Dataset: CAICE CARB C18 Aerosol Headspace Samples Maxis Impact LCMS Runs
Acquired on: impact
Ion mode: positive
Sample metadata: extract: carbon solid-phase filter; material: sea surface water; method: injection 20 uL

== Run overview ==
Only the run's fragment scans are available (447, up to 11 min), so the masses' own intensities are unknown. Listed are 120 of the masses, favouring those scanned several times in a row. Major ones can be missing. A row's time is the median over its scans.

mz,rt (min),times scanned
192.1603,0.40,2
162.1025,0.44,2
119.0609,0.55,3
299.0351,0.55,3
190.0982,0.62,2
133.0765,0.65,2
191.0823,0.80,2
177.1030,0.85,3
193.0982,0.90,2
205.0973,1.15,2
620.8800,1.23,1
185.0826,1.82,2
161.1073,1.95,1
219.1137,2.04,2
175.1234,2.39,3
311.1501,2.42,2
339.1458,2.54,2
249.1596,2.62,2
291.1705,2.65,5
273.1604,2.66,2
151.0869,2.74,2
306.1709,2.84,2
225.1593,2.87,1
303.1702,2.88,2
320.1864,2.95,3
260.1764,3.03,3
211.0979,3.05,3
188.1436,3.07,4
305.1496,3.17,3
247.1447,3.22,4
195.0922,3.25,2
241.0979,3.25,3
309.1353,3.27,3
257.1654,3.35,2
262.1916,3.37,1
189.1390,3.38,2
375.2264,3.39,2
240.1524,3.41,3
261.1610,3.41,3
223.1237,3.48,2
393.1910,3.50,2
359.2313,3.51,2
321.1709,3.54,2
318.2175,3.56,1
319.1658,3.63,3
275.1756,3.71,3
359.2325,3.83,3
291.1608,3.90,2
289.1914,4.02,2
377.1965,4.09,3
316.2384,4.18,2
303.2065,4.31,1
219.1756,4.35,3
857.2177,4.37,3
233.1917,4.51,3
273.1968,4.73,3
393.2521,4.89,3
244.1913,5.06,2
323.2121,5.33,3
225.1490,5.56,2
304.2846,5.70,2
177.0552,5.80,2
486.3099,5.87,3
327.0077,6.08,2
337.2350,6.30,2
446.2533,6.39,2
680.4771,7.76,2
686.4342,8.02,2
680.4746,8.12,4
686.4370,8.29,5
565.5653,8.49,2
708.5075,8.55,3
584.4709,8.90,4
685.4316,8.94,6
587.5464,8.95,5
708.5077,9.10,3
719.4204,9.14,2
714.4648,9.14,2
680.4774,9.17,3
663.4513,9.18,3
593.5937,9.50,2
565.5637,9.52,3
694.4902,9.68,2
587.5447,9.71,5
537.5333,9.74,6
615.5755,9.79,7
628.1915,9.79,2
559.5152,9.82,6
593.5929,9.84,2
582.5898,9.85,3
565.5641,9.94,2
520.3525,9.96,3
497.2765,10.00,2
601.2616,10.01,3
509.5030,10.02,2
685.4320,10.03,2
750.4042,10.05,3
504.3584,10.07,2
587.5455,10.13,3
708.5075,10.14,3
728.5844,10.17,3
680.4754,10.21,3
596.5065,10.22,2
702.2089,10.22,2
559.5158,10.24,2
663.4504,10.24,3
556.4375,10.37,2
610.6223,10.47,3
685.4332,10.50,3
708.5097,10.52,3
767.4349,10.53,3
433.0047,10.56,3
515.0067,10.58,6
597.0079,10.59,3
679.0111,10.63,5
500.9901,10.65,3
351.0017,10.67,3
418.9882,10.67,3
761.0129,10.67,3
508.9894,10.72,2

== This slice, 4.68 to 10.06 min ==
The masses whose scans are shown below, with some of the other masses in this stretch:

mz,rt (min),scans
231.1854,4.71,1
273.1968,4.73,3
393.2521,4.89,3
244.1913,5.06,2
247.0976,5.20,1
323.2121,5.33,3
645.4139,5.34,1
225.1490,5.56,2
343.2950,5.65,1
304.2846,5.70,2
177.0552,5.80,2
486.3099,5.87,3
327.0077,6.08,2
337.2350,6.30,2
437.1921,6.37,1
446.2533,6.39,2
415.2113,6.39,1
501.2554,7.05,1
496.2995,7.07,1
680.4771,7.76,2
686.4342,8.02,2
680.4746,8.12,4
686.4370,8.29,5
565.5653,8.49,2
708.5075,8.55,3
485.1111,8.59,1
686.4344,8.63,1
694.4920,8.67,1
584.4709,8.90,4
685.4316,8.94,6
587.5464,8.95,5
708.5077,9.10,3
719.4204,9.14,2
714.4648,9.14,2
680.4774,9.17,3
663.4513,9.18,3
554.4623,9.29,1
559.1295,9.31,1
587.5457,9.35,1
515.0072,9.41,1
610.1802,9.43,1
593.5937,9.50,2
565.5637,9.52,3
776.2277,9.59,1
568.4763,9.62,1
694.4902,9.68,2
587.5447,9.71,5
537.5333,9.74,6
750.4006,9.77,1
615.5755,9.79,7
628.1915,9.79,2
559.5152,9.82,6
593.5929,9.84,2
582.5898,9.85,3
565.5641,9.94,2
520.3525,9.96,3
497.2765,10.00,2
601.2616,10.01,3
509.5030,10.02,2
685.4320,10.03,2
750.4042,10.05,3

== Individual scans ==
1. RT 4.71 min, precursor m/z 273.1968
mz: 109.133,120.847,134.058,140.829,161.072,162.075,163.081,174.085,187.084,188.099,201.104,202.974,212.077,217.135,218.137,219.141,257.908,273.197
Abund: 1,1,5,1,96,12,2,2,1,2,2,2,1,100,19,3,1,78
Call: Mass differences fit C4H8 to 217.135. Ranked ion formulas (unconfirmed): C17H25N2O+, score 0.14; C15H30O2P+, score 0.09. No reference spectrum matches.

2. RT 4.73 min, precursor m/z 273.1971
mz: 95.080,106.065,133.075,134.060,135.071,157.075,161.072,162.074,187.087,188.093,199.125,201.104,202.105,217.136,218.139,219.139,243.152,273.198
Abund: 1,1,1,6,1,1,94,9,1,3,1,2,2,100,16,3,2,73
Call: Mass differences fit C4H8 to 217.136. Ranked ion formulas (unconfirmed): C17H25N2O+, score 0.30; C15H30O2P+, score 0.08. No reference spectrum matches.

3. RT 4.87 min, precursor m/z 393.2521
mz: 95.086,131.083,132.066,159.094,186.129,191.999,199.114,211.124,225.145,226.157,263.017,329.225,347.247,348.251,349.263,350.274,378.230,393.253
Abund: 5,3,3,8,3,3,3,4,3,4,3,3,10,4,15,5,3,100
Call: Ion formula probably C25H33N2O2+.

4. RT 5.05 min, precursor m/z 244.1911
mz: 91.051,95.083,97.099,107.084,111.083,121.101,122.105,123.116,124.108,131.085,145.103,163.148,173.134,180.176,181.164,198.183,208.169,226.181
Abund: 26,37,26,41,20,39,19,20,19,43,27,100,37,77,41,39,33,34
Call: C13H26NO3+; most likely C13H25NO3 as [M+H]+. No structure assigned. Class: Fatty Acyls.
Structure candidates for C13H25NO3 [M+H]+, most likely first: 14% 13-amino-13-oxotridecanoic acid, NC(=O)CCCCCCCCCCCC(=O)O (in silico); 86% not listed
Peak formulas, by exact mass: 107.084 C8H11+; 121.101 C9H13+; 123.116 C9H15+; 131.085 C10H11+; 163.148 C12H19+; 173.134 C13H17+; 180.176 C12H22N+ (CH2O2 + H2O lost); 198.183 C12H24NO+ (CH2O2 lost); 208.169 C13H22NO+ (2 H2O lost); 226.181 C13H24NO2+ (H2O lost)

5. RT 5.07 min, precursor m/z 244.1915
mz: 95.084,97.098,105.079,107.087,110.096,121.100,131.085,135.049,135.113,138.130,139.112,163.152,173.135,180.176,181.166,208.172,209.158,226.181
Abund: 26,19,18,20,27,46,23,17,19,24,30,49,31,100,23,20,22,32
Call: Ion formula probably C13H26NO3+.

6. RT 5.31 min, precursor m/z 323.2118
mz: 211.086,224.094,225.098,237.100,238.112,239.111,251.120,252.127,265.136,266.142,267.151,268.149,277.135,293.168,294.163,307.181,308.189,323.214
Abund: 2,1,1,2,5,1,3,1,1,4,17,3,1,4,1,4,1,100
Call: C21H27N2O+; most likely C21H26N2O as [M+H]+. No structure assigned.
Structure candidates for C21H26N2O [M+H]+, most likely first: 48% 4-(1H-benzimidazol-2-yl)-2,6-ditert-butylphenol, CC(C)(C)c1cc(-c2nc3ccccc3[nH]2)cc(C(C)(C)C)c1O; 4% 2-(1H-benzimidazol-2-yl)-4,6-ditert-butylphenol, CC(C)(C)c1cc(-c2nc3ccccc3[nH]2)c(O)c(C(C)(C)C)c1; 48% not listed
Peak formulas, by exact mass: 211.086 C13H11N2O+; 237.100 C15H13N2O+ (C6H14 lost); 251.120 C16H15N2O+ (C5H12 lost); 265.136 C17H17N2O+ (C4H10 lost); 267.151 C17H19N2O+ (C4H8 lost); 307.181 C20H23N2O+ (CH4 lost); 323.214 precursor

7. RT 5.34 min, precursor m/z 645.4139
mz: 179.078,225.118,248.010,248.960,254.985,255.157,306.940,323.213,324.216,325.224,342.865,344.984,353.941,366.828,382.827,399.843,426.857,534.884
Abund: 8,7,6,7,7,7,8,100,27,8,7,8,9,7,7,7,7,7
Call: Elutes with scan 6, and together they fit one molecule, C21H26N2O, as [M+H]+ there and [2M+H]+ here. The ion is then C42H53N4O2+.
Peak formulas, by exact mass: 323.213 C21H27N2O+; 325.224 C21H29N2O+

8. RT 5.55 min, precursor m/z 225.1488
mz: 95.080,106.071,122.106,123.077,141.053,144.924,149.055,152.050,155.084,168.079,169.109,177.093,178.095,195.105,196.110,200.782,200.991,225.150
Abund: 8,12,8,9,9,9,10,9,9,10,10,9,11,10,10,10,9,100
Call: Ion formula probably C13H21O3+. This scan alone may not settle the call.

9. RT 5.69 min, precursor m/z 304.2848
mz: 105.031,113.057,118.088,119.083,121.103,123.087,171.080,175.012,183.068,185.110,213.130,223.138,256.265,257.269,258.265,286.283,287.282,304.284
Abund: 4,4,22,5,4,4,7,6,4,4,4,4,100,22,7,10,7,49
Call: Tentatively N,N-bis(2-hydroxyethyl)tridecan-1-amine oxide, CCCCCCCCCCCCC[N+]([O-])(CCO)CCO or a related isomer (C17H37NO3, [M+H]+). Class: Organonitrogen compounds. This scan alone may not settle the call.
Peak formulas, by exact mass: 118.088 C5H12NO2+; 256.265 C16H34NO+ (CH4O2 lost); 304.284 precursor

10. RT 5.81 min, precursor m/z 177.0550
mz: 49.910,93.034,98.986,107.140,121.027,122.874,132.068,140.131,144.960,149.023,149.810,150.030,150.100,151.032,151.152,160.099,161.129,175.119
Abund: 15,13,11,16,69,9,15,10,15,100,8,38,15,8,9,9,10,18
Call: C10H9O3+; most likely C10H8O3 as [M+H]+. No structure assigned.
Peak formulas, by exact mass: 93.034 C6H5O+ (C4H4O2 lost); 121.027 C7H5O2+ (C3H4O lost); 149.023 C8H5O3+ (C2H4 lost)

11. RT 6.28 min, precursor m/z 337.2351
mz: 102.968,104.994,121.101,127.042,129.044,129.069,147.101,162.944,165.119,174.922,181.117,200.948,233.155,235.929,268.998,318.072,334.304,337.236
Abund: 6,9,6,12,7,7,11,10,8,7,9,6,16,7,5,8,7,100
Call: Ion formula probably C20H33O4+.

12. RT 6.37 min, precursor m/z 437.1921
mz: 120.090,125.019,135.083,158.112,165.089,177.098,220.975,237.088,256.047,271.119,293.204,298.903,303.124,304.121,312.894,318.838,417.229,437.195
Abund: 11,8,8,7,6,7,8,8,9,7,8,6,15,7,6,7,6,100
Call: Ion formula probably C24H30NaO6+. This ion alone may not settle the call.

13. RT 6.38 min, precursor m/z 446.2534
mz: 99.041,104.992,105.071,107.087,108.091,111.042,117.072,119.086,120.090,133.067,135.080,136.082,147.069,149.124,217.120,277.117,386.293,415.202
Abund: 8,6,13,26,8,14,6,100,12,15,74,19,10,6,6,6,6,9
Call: C25H36NO6+; most likely C25H32O6 as [M+NH4]+. No structure assigned. This scan alone may not settle the call.
Structure candidates for C25H32O6 [M+NH4]+, most likely first: 12% Cc1ccc(C2OC(C(O)CO)C3OC(c4ccc(C)c(C)c4)OC(C)C3O2)cc1C; 8% Cc1ccc(C2OC3COC(c4ccc(C(C)C)cc4)OC3C(C(O)CO)O2)cc1C; 5% Cc1ccc(C2OCC3OC(c4ccc(C(C)C)cc4)OC(C(O)CO)C3O2)cc1C; 75% not listed
Peak formulas, by exact mass: 105.071 C8H9+; 107.087 C8H11+; 117.072 C9H9+; 119.086 C9H11+; 135.080 C9H11O+; 217.120 C14H17O2+

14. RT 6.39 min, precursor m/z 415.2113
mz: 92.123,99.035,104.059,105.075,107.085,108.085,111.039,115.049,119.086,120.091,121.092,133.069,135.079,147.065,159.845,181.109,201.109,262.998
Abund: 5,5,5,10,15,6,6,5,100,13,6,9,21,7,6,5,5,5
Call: C24H31O6+; most likely C24H30O6 as [M+H]+. No structure assigned.
Peak formulas, by exact mass: 107.085 C8H11+; 119.086 C9H11+; 135.079 C9H11O+; 147.065 C6H11O4+; 181.109 C7H17O5+

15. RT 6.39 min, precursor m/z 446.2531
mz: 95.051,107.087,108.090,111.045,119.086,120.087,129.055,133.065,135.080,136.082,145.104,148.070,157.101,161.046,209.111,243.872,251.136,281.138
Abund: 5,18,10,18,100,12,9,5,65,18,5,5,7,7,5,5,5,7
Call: C25H36NO6+; most likely C25H32O6 as [M+NH4]+. No structure assigned. This scan alone may not settle the call.
Structure candidates for C25H32O6 [M+NH4]+, most likely first: 12% Cc1ccc(C2OC(C(O)CO)C3OC(c4ccc(C)c(C)c4)OC(C)C3O2)cc1C; 8% Cc1ccc(C2OC3COC(c4ccc(C(C)C)cc4)OC3C(C(O)CO)O2)cc1C; 5% Cc1ccc(C2OCC3OC(c4ccc(C(C)C)cc4)OC(C(O)CO)C3O2)cc1C; 75% not listed
Peak formulas, by exact mass: 95.051 C6H7O+; 107.087 C8H11+; 111.045 C6H7O2+; 119.086 C9H11+; 129.055 C6H9O3+; 133.065 C9H9O+; 135.080 C9H11O+; 157.101 C12H13+; 161.046 C6H9O5+; 281.138 C15H21O5+

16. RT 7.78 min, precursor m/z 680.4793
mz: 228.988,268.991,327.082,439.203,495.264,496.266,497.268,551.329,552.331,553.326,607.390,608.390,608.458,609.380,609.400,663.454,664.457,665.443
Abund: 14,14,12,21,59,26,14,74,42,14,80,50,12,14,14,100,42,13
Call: Ion formula probably C42H67NO4P+.
Peak formulas, by exact mass: 439.203 C26H32O4P+; 495.264 C30H40O4P+; 551.329 C34H48O4P+; 607.390 C38H56O4P+ (C4H11N lost); 608.390 C37H55NO4P+ (C5H12 lost); 609.400 C38H58O4P+ (C4H9N lost); 663.454 C42H64O4P+ (NH3 lost)

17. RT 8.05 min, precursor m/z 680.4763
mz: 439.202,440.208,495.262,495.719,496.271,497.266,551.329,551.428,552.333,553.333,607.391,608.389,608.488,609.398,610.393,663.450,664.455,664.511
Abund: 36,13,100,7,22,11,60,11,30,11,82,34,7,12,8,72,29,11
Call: Ion formula probably C42H67NO4P+. Class: Organic phosphoric acids and derivatives.
Peak formulas, by exact mass: 439.202 C26H32O4P+; 495.262 C30H40O4P+; 551.329 C34H48O4P+; 607.391 C38H56O4P+ (C4H11N lost); 608.389 C37H55NO4P+ (C5H12 lost); 663.450 C42H64O4P+ (NH3 lost)

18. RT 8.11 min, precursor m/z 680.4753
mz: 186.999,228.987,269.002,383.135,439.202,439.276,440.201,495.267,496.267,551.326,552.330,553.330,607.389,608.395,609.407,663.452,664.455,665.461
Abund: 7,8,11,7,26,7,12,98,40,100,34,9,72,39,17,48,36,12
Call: Ion formula probably C42H67NO4P+. Class: Organic phosphoric acids and derivatives.
Peak formulas, by exact mass: 439.202 C26H32O4P+; 440.201 C25H31NO4P+; 495.267 C30H40O4P+; 551.326 C34H48O4P+; 607.389 C38H56O4P+ (C4H11N lost); 609.407 C38H58O4P+ (C4H9N lost); 663.452 C42H64O4P+ (NH3 lost); 664.455 C41H63NO4P+ (CH4 lost)

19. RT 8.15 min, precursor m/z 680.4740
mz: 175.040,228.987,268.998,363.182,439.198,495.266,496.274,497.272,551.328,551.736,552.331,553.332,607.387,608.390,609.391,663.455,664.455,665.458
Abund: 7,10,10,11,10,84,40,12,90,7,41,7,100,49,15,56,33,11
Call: Ion formula probably C42H67NO4P+. Class: Organic phosphoric acids and derivatives.
Peak formulas, by exact mass: 439.198 C26H32O4P+; 495.266 C30H40O4P+; 551.328 C34H48O4P+; 607.387 C38H56O4P+ (C4H11N lost); 663.455 C42H64O4P+ (NH3 lost); 664.455 C41H63NO4P+ (CH4 lost)

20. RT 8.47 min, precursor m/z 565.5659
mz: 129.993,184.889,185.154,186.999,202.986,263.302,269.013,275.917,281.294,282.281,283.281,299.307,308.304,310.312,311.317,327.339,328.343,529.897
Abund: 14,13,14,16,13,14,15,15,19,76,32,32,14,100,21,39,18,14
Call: Ranked ion formulas (unconfirmed): C36H73N2O2+, score 0.22. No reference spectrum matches.

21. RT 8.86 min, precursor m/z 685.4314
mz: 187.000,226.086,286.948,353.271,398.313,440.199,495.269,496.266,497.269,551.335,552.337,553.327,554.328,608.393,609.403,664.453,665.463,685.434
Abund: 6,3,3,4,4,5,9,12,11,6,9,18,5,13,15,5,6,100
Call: Ion formula probably C42H63NaO4P+. This ion alone may not settle the call.

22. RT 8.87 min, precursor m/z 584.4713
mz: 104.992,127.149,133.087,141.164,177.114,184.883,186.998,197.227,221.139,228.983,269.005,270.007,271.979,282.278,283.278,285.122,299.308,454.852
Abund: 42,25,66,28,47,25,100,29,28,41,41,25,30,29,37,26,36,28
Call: Ion formula probably C30H66NO9+. This scan alone may not settle the call. Some main peaks are unassigned, so the spectrum may be mixed.

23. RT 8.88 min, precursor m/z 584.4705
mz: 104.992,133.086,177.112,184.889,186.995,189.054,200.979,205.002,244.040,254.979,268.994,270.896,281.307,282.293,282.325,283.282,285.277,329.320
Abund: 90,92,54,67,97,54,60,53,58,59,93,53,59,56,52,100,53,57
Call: Ion formula probably C30H66NO9+. Some main peaks are unassigned, so the spectrum may be mixed.

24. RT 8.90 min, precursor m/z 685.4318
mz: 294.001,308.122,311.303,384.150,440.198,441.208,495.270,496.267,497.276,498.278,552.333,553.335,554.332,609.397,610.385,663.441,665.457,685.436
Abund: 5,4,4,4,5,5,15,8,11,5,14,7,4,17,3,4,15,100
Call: Ion formula probably C42H63NaO4P+. This ion alone may not settle the call.

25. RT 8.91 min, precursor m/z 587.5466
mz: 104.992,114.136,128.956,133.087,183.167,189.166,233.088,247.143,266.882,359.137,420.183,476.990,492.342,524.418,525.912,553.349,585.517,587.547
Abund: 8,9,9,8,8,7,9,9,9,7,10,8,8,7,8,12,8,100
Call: The ion is C36H72N2NaO2+. This ion alone may not settle the call.

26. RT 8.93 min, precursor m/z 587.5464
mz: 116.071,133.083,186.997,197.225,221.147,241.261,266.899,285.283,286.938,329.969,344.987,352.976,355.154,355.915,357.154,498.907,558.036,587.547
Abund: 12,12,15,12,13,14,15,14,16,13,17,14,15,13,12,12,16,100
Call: The ion is C36H72N2NaO2+. This ion alone may not settle the call. Some main peaks are unassigned, so the spectrum may be mixed.

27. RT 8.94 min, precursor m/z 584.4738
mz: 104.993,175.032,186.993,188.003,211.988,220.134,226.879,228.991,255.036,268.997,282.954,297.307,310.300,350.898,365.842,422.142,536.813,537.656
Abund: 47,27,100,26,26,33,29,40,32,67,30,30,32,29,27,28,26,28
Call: Ion formula probably C30H66NO9+. This scan alone may not settle the call. Some main peaks are unassigned, so the spectrum may be mixed.

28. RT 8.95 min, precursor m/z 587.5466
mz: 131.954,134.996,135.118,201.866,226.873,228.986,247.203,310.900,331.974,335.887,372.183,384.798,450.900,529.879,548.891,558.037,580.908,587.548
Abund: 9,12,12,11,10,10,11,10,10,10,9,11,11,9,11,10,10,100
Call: The ion is C36H72N2NaO2+. This ion alone may not settle the call.

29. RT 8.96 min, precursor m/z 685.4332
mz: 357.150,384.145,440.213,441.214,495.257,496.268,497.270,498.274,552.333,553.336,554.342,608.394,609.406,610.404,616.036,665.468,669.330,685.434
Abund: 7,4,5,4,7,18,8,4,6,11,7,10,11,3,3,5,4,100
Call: Ion formula probably C42H63NaO4P+. This ion alone may not settle the call.

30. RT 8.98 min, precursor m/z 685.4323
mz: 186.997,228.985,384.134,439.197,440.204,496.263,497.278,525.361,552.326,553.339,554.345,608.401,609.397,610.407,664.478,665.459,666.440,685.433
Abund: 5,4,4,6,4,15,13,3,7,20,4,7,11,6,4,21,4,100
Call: Ion formula probably C42H63NaO4P+. This ion alone may not settle the call.

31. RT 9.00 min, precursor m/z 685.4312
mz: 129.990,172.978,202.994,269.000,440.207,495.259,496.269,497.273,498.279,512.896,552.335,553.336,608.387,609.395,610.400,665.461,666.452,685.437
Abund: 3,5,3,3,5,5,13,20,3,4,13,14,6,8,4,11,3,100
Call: Ion formula probably C42H63NaO4P+. This ion alone may not settle the call.

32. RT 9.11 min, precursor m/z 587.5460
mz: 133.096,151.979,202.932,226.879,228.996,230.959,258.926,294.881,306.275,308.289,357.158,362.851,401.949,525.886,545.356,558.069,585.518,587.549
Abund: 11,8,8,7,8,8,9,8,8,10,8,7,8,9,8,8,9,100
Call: Ion formula probably C36H72N2NaO2+. This ion alone may not settle the call.

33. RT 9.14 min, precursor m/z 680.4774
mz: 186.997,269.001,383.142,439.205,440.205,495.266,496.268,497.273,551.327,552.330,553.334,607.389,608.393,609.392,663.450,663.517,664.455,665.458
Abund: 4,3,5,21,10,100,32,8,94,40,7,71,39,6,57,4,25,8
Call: Ion formula probably C42H67NO4P+. Class: Organic phosphoric acids and derivatives.
Peak formulas, by exact mass: 383.142 C22H24O4P+; 439.205 C26H32O4P+; 495.266 C30H40O4P+; 551.327 C34H48O4P+; 607.389 C38H56O4P+ (C4H11N lost); 608.393 C37H55NO4P+ (C5H12 lost); 663.450 C42H64O4P+ (NH3 lost)

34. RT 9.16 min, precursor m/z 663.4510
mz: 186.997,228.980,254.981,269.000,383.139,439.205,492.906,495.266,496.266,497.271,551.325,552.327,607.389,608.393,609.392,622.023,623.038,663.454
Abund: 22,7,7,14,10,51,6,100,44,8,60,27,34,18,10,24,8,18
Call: C42H63O4P, [M+H]+: Tris(2,4-di-tert-butylphenyl)phosphate or an isomer (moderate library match). CC(C)(C)c1ccc(OP(=O)(Oc2ccc(C(C)(C)C)cc2C(C)(C)C)Oc2ccc(C(C)(C)C)cc2C(C)(C)C)c(C(C)(C)C)c1. Compound class: Organic acids and derivatives / Organic phosphoric acids and derivatives.
Peak formulas, by exact mass: 383.139 C22H24O4P+; 439.205 C26H32O4P+; 495.266 C30H40O4P+; 551.325 C34H48O4P+; 607.389 C38H56O4P+ (C4H8 lost); 663.454 precursor

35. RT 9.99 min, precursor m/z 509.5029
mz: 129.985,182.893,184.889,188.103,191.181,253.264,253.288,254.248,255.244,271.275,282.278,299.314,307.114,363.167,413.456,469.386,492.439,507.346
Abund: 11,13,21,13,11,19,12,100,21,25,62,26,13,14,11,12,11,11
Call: Ranked ion formulas (unconfirmed): C32H65N2O2+, score 0.27. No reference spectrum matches.

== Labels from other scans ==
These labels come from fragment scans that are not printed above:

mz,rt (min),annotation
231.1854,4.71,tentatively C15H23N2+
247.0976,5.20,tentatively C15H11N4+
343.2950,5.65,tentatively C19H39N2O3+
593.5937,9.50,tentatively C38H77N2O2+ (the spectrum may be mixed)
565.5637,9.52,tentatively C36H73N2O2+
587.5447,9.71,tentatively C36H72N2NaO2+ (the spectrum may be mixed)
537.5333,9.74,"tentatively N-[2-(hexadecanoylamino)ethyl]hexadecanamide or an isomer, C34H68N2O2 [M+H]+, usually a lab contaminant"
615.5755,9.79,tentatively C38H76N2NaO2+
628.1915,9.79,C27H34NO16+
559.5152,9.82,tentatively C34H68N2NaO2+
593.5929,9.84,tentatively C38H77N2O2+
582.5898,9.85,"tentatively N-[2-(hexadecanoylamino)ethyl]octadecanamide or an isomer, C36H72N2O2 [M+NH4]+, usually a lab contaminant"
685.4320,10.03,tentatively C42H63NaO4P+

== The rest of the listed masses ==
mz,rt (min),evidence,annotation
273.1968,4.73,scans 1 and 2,not assigned
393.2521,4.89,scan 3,tentatively C25H33N2O2+
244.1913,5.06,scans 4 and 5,probably C13H25NO3 [M+H]+
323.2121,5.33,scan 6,probably C21H26N2O [M+H]+
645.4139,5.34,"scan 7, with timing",probably [2M+H]+ of the molecule that gives 323.2121 (C21H26N2O)
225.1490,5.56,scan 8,tentatively C13H21O3+
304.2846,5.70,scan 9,"tentatively N,N-bis(2-hydroxyethyl)tridecan-1-amine oxide or an isomer, C17H37NO3 [M+H]+, usually a lab contaminant"
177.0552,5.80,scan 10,probably C10H8O3 [M+H]+
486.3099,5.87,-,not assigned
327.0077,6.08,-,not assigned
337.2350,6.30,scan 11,tentatively C20H33O4+
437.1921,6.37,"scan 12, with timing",probably [M+Na]+ of the molecule that gives 415.2113 (C24H30O6)
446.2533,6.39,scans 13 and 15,probably C25H32O6 [M+NH4]+
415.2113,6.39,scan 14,probably C24H30O6 [M+H]+
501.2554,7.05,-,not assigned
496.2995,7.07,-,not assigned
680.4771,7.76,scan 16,tentatively C42H67NO4P+
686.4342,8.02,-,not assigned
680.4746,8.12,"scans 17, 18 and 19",tentatively C42H67NO4P+
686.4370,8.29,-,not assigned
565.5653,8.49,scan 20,not assigned
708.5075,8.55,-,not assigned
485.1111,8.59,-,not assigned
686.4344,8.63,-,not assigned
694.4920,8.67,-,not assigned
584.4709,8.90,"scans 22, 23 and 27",tentatively C30H66NO9+ (the spectrum may be mixed)
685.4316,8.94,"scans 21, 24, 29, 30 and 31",tentatively C42H63NaO4P+
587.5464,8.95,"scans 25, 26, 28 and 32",probably C36H72N2NaO2+
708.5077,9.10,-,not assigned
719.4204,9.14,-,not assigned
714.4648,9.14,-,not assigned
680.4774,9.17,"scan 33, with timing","probably [M+NH4]+ of the molecule that gives 663.4513 (tentatively Tris(2,4-di-tert-butylphenyl)phosphate or an isomer), usually a lab contaminant"
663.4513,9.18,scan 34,"tentatively Tris(2,4-di-tert-butylphenyl)phosphate or an isomer, C42H63O4P [M+H]+, usually a lab contaminant"
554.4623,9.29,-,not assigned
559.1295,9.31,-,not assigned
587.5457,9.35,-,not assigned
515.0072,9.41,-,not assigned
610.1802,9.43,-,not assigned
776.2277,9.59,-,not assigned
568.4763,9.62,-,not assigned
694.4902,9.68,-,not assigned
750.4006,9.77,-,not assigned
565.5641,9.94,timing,"probably [M+H]+ of the molecule that gives 582.5898 (tentatively N-[2-(hexadecanoylamino)ethyl]octadecanamide or an isomer), usually a lab contaminant"
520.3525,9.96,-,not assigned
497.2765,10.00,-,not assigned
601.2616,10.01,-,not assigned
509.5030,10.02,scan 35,not assigned
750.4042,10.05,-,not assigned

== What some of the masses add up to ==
- At 5.33 min, 2 masses probably come from one molecule, C21H26N2O: 323.2121 [M+H]+ and 645.4139 [2M+H]+.
- At 6.39 min, 2 masses probably come from one molecule, C24H30O6: 415.2113 [M+H]+ and 437.1921 [M+Na]+.
- At 9.18 min, 2 masses probably come from one molecule, tentatively Tris(2,4-di-tert-butylphenyl)phosphate or an isomer (C42H63O4P), usually a lab contaminant: 663.4513 [M+H]+ and 680.4774 [M+NH4]+.
- At 9.85 min, 2 masses probably come from one molecule, tentatively N-[2-(hexadecanoylamino)ethyl]octadecanamide or an isomer (C36H72N2O2), usually a lab contaminant: 582.5898 [M+NH4]+ and 565.5641 [M+H]+.